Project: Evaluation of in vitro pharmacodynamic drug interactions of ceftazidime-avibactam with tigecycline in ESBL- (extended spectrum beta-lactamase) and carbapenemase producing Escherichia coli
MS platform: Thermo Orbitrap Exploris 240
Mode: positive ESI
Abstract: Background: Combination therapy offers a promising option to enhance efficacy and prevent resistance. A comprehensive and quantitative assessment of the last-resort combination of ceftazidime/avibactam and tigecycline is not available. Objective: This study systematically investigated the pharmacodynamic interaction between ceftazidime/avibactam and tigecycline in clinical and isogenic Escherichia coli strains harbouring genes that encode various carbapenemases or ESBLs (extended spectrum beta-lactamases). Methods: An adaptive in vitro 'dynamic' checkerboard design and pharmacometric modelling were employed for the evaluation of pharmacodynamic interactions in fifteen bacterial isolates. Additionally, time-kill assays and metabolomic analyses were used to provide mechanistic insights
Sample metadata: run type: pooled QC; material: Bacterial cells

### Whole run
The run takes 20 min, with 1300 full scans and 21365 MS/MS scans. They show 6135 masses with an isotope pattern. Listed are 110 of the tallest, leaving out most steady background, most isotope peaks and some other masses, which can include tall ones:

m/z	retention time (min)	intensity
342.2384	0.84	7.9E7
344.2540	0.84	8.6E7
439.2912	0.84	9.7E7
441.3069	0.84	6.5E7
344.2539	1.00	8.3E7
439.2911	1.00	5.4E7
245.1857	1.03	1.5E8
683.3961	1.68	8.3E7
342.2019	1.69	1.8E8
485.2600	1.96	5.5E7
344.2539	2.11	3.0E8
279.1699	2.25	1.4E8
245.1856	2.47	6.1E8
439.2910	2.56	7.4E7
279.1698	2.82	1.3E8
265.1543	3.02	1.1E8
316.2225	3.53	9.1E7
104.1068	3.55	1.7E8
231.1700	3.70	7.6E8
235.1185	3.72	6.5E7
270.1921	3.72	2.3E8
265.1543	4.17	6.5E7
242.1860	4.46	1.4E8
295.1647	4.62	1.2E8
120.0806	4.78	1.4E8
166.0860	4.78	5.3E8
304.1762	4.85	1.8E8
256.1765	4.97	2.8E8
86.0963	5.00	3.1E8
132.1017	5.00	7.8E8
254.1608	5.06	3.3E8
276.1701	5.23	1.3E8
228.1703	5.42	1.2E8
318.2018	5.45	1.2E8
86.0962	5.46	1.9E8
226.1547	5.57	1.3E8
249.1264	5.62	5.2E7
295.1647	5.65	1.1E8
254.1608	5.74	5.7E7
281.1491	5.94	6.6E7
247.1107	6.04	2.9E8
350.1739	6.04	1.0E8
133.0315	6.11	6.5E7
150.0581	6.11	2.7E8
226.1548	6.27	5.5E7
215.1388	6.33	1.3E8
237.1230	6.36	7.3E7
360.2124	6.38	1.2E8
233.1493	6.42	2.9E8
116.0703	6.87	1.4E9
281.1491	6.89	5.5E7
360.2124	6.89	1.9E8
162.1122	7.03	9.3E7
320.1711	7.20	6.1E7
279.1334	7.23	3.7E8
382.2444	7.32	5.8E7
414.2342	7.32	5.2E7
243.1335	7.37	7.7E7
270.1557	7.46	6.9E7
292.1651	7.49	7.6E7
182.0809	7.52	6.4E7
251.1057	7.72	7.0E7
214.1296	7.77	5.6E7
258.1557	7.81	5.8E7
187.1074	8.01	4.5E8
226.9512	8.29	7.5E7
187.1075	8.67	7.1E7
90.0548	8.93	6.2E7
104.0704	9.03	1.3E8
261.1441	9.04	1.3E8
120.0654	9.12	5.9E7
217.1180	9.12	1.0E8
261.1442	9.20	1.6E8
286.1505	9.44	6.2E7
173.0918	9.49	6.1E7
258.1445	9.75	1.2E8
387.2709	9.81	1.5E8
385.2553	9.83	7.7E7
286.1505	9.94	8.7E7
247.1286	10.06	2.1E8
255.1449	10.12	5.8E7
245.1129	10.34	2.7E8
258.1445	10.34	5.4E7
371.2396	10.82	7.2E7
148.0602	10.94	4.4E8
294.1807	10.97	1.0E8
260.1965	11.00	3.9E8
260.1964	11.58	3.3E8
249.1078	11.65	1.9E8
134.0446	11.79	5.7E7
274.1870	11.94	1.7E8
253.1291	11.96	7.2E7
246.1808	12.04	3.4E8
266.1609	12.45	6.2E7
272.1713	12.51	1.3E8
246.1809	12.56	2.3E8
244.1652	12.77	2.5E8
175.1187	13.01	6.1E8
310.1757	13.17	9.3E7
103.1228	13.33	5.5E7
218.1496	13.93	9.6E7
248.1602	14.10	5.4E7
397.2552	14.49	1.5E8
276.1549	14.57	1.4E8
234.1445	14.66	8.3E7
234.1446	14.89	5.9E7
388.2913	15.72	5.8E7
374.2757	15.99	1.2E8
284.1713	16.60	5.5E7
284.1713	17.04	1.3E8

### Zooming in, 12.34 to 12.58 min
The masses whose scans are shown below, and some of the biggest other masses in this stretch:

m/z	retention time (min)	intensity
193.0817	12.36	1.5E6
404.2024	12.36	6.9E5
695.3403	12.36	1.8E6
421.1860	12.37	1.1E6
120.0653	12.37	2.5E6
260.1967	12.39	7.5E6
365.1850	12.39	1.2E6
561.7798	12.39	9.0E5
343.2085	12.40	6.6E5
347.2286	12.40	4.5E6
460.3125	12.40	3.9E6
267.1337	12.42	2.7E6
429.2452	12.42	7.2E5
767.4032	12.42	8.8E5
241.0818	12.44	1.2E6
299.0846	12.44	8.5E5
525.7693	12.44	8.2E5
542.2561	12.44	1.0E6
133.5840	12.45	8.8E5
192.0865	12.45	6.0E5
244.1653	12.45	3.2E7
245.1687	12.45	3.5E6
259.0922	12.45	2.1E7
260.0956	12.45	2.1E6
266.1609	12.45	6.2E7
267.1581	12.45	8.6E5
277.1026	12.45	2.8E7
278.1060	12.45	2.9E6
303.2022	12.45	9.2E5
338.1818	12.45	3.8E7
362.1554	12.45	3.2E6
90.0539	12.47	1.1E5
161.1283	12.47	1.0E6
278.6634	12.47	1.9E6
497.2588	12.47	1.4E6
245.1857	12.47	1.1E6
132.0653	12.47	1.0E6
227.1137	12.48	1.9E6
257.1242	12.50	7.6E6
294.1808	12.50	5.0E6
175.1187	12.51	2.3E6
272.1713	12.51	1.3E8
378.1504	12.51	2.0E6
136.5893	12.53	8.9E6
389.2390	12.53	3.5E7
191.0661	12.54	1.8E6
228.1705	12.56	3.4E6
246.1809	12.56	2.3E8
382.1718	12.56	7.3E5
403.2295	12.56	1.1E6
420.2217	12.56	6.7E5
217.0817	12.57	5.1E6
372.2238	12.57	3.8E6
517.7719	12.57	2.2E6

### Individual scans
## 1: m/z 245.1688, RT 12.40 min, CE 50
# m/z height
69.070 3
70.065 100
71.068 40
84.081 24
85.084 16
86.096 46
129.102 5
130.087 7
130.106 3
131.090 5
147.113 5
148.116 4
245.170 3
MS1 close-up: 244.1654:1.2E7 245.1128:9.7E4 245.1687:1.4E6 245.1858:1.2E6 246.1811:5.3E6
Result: Likely formula C11H21N3O3 ([M+H]+, ion C11H22N3O3+). What was isolated is the M+1 isotope of that ion. The spectrum may be mixed.

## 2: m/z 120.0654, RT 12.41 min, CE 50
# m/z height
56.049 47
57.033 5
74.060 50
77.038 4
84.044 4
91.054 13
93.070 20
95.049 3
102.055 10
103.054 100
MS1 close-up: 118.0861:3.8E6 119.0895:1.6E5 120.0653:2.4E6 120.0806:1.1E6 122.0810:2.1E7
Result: Composition C4H10NO3+; not identified further.

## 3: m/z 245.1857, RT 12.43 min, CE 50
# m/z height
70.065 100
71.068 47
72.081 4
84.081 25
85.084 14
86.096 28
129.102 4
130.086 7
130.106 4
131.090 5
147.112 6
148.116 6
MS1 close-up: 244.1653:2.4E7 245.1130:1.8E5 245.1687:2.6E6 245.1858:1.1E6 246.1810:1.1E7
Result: Likely formula C12H24N2O3 ([M+H]+, ion C12H25N2O3+). The spectrum may be mixed.
Structure candidates for C12H24N2O3 [M+H]+, most likely first: 6-amino-2-(hexanoylamino)hexanoic acid, CCCCCC(=O)NC(CCCCN)C(=O)O, p=0.11 | Ornithine-C7:0, CCCCCCC(=O)NC(CCCN)C(=O)O, p=0.05 | none of these, p=0.84
Assigned peaks: 147.112 C6H15N2O2+ (loss of C6H10O) | 130.086 C6H12NO2+ | 86.096 C5H12N+ | 84.081 C5H10N+ | 70.065 C4H8N+

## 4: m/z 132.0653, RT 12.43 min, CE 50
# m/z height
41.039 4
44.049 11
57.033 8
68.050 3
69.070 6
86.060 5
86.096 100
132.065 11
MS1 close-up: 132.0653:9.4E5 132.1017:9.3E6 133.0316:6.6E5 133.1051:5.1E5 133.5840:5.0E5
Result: Composition C5H10NO3+; not identified further. Much of the strong signal is not assigned to this ion. The spectrum may be mixed.

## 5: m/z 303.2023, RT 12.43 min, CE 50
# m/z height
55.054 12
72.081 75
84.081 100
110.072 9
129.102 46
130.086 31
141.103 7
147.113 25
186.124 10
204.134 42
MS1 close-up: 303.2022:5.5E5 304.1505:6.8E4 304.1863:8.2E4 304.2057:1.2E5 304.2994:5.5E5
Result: [M+H]+ of C13H26N4O4; a weak lead is valylglycyllysine, CC(C)C(N)C(=O)NCC(=O)NC(CCCCN)C(=O)O or something close to it. Class: Polypeptides.
Assigned peaks: 204.134 C8H18N3O3+ (loss of C5H9NO) | 186.124 C8H16N3O2+ | 147.113 C6H15N2O2+ | 141.103 C7H13N2O+ | 130.086 C6H12NO2+ | 129.102 C6H13N2O+ | 110.072 C5H8N3+ | 84.081 C5H10N+ | 72.081 C4H10N+ | 55.054 C4H7+

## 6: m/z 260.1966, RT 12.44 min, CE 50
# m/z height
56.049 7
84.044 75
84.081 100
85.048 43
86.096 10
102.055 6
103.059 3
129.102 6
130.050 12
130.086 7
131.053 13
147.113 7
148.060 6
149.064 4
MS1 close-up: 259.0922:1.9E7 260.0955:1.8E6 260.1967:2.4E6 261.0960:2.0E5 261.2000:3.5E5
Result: [M+H]+ of C12H25N3O3; a weak lead is H-Lys-Leu-OH, CC(C)CC(NC(=O)C(N)CCCCN)C(=O)O or something close to it.
Assigned peaks: 147.113 C6H15N2O2+ | 130.086 C6H12NO2+ | 130.050 C5H8NO3+ | 129.102 C6H13N2O+ | 102.055 C4H8NO2+ | 86.096 C5H12N+ | 84.081 C5H10N+ | 84.044 C4H6NO+ | 56.049 C3H6N+

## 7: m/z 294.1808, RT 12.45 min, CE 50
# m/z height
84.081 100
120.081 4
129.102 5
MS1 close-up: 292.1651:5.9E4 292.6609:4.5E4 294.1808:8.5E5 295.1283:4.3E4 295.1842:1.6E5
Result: [M+H]+ of C15H23N3O3; a weak lead is Lysylphenylalanine, NCCCCC(N)C(=O)NC(Cc1ccccc1)C(=O)O or something close to it.
Structure candidates for C15H23N3O3 [M+H]+, most likely first: Lysylphenylalanine, NCCCCC(N)C(=O)NC(Cc1ccccc1)C(=O)O, p=0.35 | phenylalanyllysine, NCCCCC(NC(=O)C(N)Cc1ccccc1)C(=O)O, p=0.06 | none of these, p=0.59
Assigned peaks: 129.102 C6H13N2O+ | 84.081 C5H10N+

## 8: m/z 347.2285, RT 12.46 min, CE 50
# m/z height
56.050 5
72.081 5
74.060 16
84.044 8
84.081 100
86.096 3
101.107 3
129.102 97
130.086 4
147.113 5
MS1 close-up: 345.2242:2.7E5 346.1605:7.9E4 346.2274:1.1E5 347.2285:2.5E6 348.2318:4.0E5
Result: [M+H]+ of C15H30N4O5; a weak lead is Thr-Lys-Val, CC(C)C(NC(=O)C(CCCCN)NC(=O)C(N)C(C)O)C(=O)O or something close to it. Class: Polypeptides.
Structure candidates for C15H30N4O5 [M+H]+, most likely first: Thr-Lys-Val, CC(C)C(NC(=O)C(CCCCN)NC(=O)C(N)C(C)O)C(=O)O, p=0.42 | none of these, p=0.58
Assigned peaks: 147.113 C6H15N2O2+ | 130.086 C6H12NO2+ | 129.102 C6H13N2O+ | 84.081 C5H10N+ | 84.044 C4H6NO+ | 74.060 C3H8NO+ | 72.081 C4H10N+ | 56.050 C3H6N+

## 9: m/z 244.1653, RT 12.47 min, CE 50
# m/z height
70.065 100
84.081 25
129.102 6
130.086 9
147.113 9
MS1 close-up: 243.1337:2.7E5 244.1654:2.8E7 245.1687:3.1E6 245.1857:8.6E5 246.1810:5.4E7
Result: [M+H]+ of C11H21N3O3; a weak lead is Lysylproline, NCCCCC(N)C(=O)N1CCCC1C(=O)O or something close to it.
Structure candidates for C11H21N3O3 [M+H]+, most likely first: Lysylproline, NCCCCC(N)C(=O)N1CCCC1C(=O)O, p=0.17 | prolyllysine, NCCCCC(NC(=O)C1CCCN1)C(=O)O, p=0.14 | none of these, p=0.69
Assigned peaks: 147.113 C6H15N2O2+ (loss of C5H7NO) | 130.086 C6H12NO2+ | 129.102 C6H13N2O+ | 84.081 C5H10N+ | 70.065 C4H8N+

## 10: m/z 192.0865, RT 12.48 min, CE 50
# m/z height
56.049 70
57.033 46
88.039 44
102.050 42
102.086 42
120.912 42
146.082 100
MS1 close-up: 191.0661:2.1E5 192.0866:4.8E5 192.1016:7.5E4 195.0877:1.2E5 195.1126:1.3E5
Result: Likely formula C7H13NO5 ([M+H]+, ion C7H14NO5+).
Assigned peaks: 146.082 C6H12NO3+ (loss of CH2O2) | 88.039 C3H6NO2+ | 57.033 C3H5O+ | 56.049 C3H6N+

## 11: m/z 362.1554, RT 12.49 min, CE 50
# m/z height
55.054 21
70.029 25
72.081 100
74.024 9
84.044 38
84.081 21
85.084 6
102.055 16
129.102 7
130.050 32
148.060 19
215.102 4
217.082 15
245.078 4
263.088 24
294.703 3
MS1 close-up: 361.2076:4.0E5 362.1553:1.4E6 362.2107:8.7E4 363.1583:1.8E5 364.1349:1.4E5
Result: [M+H]+ of C14H23N3O8; a weak lead is Val-Asp-Glu, CC(C)C(N)C(=O)NC(CC(=O)O)C(=O)NC(CCC(=O)O)C(=O)O or something close to it.
Structure candidates for C14H23N3O8 [M+H]+, most likely first: Val-Asp-Glu, CC(C)C(N)C(=O)NC(CC(=O)O)C(=O)NC(CCC(=O)O)C(=O)O, p=0.26 | CC(C)C(N)C(=O)NC(CC(=O)NC(CCC(=O)O)C(=O)O)C(=O)O (in silico), p=0.04 | none of these, p=0.70
Assigned peaks: 263.088 C9H15N2O7+ (loss of C5H9NO) | 217.082 C8H13N2O5+ | 215.102 C9H15N2O4+ | 148.060 C5H10NO4+ | 130.050 C5H8NO3+ | 129.102 C6H13N2O+ | 102.055 C4H8NO2+ | 84.081 C5H10N+ | 84.044 C4H6NO+ | 74.024 C2H4NO2+ | 72.081 C4H10N+ | 70.029 C3H4NO+ | 55.054 C4H7+

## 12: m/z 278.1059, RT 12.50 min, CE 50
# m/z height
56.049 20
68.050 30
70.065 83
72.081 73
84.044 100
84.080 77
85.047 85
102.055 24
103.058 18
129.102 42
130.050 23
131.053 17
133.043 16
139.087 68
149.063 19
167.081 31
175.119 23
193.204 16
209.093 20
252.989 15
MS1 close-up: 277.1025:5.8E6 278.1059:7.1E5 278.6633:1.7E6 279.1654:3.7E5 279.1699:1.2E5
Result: Likely .gamma.-Glutamyl-L-glutamic Acid, NC(CCC(=O)NC(CCC(=O)O)C(=O)O)C(=O)O (C10H16N2O7, [M+H]+). Class: Carboxylic acids and derivatives. What was isolated is the M+1 isotope of that ion.

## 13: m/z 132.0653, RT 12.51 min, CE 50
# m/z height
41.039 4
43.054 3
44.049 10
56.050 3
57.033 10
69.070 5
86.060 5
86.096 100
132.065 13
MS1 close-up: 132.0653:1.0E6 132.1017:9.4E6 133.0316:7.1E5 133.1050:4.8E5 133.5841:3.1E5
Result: Composition C5H10NO3+; not identified further. Much of the strong signal is not assigned to this ion. The spectrum may be mixed.

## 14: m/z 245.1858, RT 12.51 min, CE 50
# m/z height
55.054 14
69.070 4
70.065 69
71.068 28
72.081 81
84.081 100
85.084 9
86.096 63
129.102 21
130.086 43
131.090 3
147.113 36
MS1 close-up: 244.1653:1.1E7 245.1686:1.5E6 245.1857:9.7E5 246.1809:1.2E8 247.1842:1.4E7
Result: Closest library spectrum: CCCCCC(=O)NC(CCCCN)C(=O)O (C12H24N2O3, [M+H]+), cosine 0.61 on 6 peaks; too weak to name it. By mass alone: 147.113 C6H15N2O2+, 130.086 C6H12NO2+, 129.102 C6H13N2O+, 86.096 C5H12N+, 84.081 C5H10N+, 72.081 C4H10N+, 70.065 C4H8N+, 55.054 C4H7+. Often a marker: 86.096 (leucine or isoleucine immonium), 84.081 (lysine or pipecolate immonium), 70.065 (proline immonium); isomers are possible. The spectrum may be mixed.

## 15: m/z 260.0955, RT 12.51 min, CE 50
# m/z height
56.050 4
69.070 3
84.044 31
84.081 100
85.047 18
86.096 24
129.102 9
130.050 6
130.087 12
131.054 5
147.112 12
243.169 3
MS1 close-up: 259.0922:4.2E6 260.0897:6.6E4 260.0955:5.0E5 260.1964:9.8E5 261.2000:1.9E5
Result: Composition C10H15N2O6+; not identified further. Class: Carboxylic acids and derivatives. What was isolated is the M+1 isotope of that ion. The spectrum may be mixed.

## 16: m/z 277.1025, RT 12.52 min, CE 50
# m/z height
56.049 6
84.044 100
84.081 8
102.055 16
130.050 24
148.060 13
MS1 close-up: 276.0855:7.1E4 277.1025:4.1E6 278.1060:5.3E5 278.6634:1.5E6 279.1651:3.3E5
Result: [M+H]+ of C10H16N2O7; a weak lead is Glu-glu, NC(CCC(=O)O)C(=O)NC(CCC(=O)O)C(=O)O or something close to it. Class: Carboxylic acids and derivatives.
Assigned peaks: 148.060 C5H10NO4+ | 130.050 C5H8NO3+ | 102.055 C4H8NO2+ | 84.081 C5H10N+ | 84.044 C4H6NO+ | 56.049 C3H6N+

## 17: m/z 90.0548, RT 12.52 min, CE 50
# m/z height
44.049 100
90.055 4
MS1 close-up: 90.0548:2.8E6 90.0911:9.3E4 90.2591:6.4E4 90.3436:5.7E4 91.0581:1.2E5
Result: Likely formula C3H7NO2 ([M+H]+, ion C3H8NO2+).
Structure candidates for C3H7NO2 [M+H]+, most likely first: Alanine, CC(N)C(=O)O, p=0.34 | beta-Alanine, NCCC(=O)O, p=0.04 | Sarcosine, CNCC(=O)O, p=0.03 | none of these, p=0.59
Assigned peaks: 90.055 C3H8NO2+ (precursor) | 44.049 C2H6N+ (loss of CH2O2)

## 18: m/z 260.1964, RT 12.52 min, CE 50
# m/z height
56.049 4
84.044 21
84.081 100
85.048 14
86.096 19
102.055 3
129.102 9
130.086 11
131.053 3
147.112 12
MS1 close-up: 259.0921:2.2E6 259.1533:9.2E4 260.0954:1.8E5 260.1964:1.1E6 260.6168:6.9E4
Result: [M+H]+ of C12H25N3O3; a weak lead is H-Lys-Leu-OH, CC(C)CC(NC(=O)C(N)CCCCN)C(=O)O or something close to it.
Assigned peaks: 147.112 C6H15N2O2+ | 130.086 C6H12NO2+ | 129.102 C6H13N2O+ | 86.096 C5H12N+ | 84.081 C5H10N+ | 84.044 C4H6NO+ | 56.049 C3H6N+

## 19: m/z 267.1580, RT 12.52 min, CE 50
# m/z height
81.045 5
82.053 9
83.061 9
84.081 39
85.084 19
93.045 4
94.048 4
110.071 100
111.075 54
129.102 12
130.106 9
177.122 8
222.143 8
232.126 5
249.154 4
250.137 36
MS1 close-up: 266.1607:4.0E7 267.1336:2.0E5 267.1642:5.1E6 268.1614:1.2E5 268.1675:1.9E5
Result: By mass alone: 129.102 C6H13N2O+, 110.071 C5H8N3+, 84.081 C5H10N+, 81.045 C4H5N2+. Often a marker: 110.071 (histidine immonium), 84.081 (lysine or pipecolate immonium); isomers are possible. The spectrum may be mixed.

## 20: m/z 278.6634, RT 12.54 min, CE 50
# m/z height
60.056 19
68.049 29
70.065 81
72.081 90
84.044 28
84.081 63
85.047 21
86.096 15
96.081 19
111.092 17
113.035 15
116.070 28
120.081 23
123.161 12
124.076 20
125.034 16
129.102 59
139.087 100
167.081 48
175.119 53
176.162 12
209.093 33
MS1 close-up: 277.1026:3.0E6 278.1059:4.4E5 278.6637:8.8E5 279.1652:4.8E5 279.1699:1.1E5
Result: By mass alone: 72.081 C4H10N+, 70.065 C4H8N+, 68.049 C4H6N+. Often a marker: 70.065 (proline immonium); isomers are possible.

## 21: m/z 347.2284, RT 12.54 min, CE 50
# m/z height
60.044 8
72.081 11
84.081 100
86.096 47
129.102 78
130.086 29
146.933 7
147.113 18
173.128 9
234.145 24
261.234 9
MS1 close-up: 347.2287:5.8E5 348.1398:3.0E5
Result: [M+H]+ of C15H30N4O5; a weak lead is isoleucylseryllysine, CCC(C)C(N)C(=O)NC(CO)C(=O)NC(CCCCN)C(=O)O or something close to it.
Structure candidates for C15H30N4O5 [M+H]+, most likely first: isoleucylseryllysine, CCC(C)C(N)C(=O)NC(CO)C(=O)NC(CCCCN)C(=O)O, p=0.23 | Leu-Ser-Lys, CC(C)CC(N)C(=O)NC(CO)C(=O)NC(CCCCN)C(=O)O, p=0.03 | none of these, p=0.74
Assigned peaks: 234.145 C9H20N3O4+ | 173.128 C8H17N2O2+ | 147.113 C6H15N2O2+ | 130.086 C6H12NO2+ | 129.102 C6H13N2O+ | 86.096 C5H12N+ | 84.081 C5H10N+ | 72.081 C4H10N+ | 60.044 C2H6NO+

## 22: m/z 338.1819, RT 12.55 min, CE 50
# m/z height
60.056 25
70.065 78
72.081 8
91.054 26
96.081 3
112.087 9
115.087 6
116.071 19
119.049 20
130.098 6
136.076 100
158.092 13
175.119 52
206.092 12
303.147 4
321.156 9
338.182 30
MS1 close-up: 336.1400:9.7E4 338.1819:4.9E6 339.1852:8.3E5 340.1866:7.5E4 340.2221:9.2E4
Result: Likely Kyotorphin, N=C(N)NCCCC(NC(=O)C(N)Cc1ccc(O)cc1)C(=O)O or a close isomer (C15H23N5O4, [M+H]+).
Assigned peaks: 338.182 C15H24N5O4+ (precursor) | 321.156 C15H21N4O4+ (loss of NH3) | 206.092 C10H12N3O2+ | 175.119 C6H15N4O2+ | 158.092 C6H12N3O2+ | 136.076 C8H10NO+ | 130.098 C5H12N3O+ | 119.049 C8H7O+ | 116.071 C5H10NO2+ | 115.087 C5H11N2O+ | 112.087 C5H10N3+ | 91.054 C7H7+ | 72.081 C4H10N+ | 70.065 C4H8N+

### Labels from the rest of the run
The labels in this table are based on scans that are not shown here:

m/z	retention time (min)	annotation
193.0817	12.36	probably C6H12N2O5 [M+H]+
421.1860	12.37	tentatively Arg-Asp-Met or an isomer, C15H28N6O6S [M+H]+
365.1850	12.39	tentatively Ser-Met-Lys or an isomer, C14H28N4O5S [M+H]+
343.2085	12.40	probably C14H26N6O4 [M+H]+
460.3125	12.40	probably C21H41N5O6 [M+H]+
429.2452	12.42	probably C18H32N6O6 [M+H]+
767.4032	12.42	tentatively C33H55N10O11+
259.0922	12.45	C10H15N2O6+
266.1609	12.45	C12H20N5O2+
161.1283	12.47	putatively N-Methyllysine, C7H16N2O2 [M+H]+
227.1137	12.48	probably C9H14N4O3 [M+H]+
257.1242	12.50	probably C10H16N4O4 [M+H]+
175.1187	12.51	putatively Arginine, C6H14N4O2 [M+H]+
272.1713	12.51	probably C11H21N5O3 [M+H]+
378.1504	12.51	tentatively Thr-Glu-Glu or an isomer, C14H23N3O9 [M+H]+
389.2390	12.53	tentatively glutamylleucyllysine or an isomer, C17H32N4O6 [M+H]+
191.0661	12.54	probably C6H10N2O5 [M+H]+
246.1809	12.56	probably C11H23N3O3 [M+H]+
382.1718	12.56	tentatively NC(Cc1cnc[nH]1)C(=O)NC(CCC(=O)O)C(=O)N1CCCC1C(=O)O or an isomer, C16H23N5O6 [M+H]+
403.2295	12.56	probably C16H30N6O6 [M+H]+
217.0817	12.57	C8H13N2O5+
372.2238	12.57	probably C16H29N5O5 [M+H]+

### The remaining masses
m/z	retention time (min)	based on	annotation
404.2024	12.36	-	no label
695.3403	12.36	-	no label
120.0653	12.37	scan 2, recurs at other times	probably C4H10NO3+ (perhaps background, or a peak's tail)
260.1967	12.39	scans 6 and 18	tentatively H-Lys-Leu-OH or an isomer, C12H25N3O3 [M+H]+
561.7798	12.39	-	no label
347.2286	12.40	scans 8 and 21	tentatively Thr-Lys-Val or an isomer, C15H30N4O5 [M+H]+
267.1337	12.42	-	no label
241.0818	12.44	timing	probably [M+H-2H2O]+ of the molecule that gives 277.1026 (tentatively Glu-glu or an isomer)
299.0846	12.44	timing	probably [M+Na]+ of the molecule that gives 277.1026 (tentatively Glu-glu or an isomer)
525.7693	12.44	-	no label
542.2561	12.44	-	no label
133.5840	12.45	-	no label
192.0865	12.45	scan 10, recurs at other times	probably C7H13NO5 [M+H]+ (perhaps background, or a peak's tail)
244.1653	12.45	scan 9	tentatively Lysylproline or an isomer, C11H21N3O3 [M+H]+
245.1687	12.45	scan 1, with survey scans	probably an isotope peak of 244.1653
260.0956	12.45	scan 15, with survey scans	probably an isotope peak of 259.0922
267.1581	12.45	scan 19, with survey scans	probably an isotope peak of 266.1609
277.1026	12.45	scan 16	tentatively Glu-glu or an isomer, C10H16N2O7 [M+H]+
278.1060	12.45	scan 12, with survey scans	probably an isotope peak of 277.1026
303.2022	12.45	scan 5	tentatively valylglycyllysine or an isomer, C13H26N4O4 [M+H]+
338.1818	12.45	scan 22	likely Kyotorphin or an isomer, C15H23N5O4 [M+H]+
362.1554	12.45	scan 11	tentatively Val-Asp-Glu or an isomer, C14H23N3O8 [M+H]+
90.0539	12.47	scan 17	probably C3H7NO2 [M+H]+
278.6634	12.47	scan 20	no label
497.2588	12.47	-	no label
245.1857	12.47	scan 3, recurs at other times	probably C12H24N2O3 [M+H]+ (the spectrum may be mixed) (perhaps background, or a peak's tail)
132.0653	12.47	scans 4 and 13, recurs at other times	probably C5H10NO3+ (the spectrum may be mixed) (perhaps background, or a peak's tail)
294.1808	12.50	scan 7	tentatively Lysylphenylalanine or an isomer, C15H23N3O3 [M+H]+
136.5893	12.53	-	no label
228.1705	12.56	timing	probably [M+H-H2O]+ of the molecule that gives 246.1809 (C11H23N3O3)
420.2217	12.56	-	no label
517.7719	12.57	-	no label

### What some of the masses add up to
- At 12.45 min, 3 masses probably come from one molecule, tentatively Glu-glu or an isomer (C10H16N2O7): 277.1026 [M+H]+, 299.0846 [M+Na]+ and 241.0818 [M+H-2H2O]+.
- At 12.56 min, 2 masses probably come from one molecule, C11H23N3O3: 246.1809 [M+H]+ and 228.1705 [M+H-H2O]+.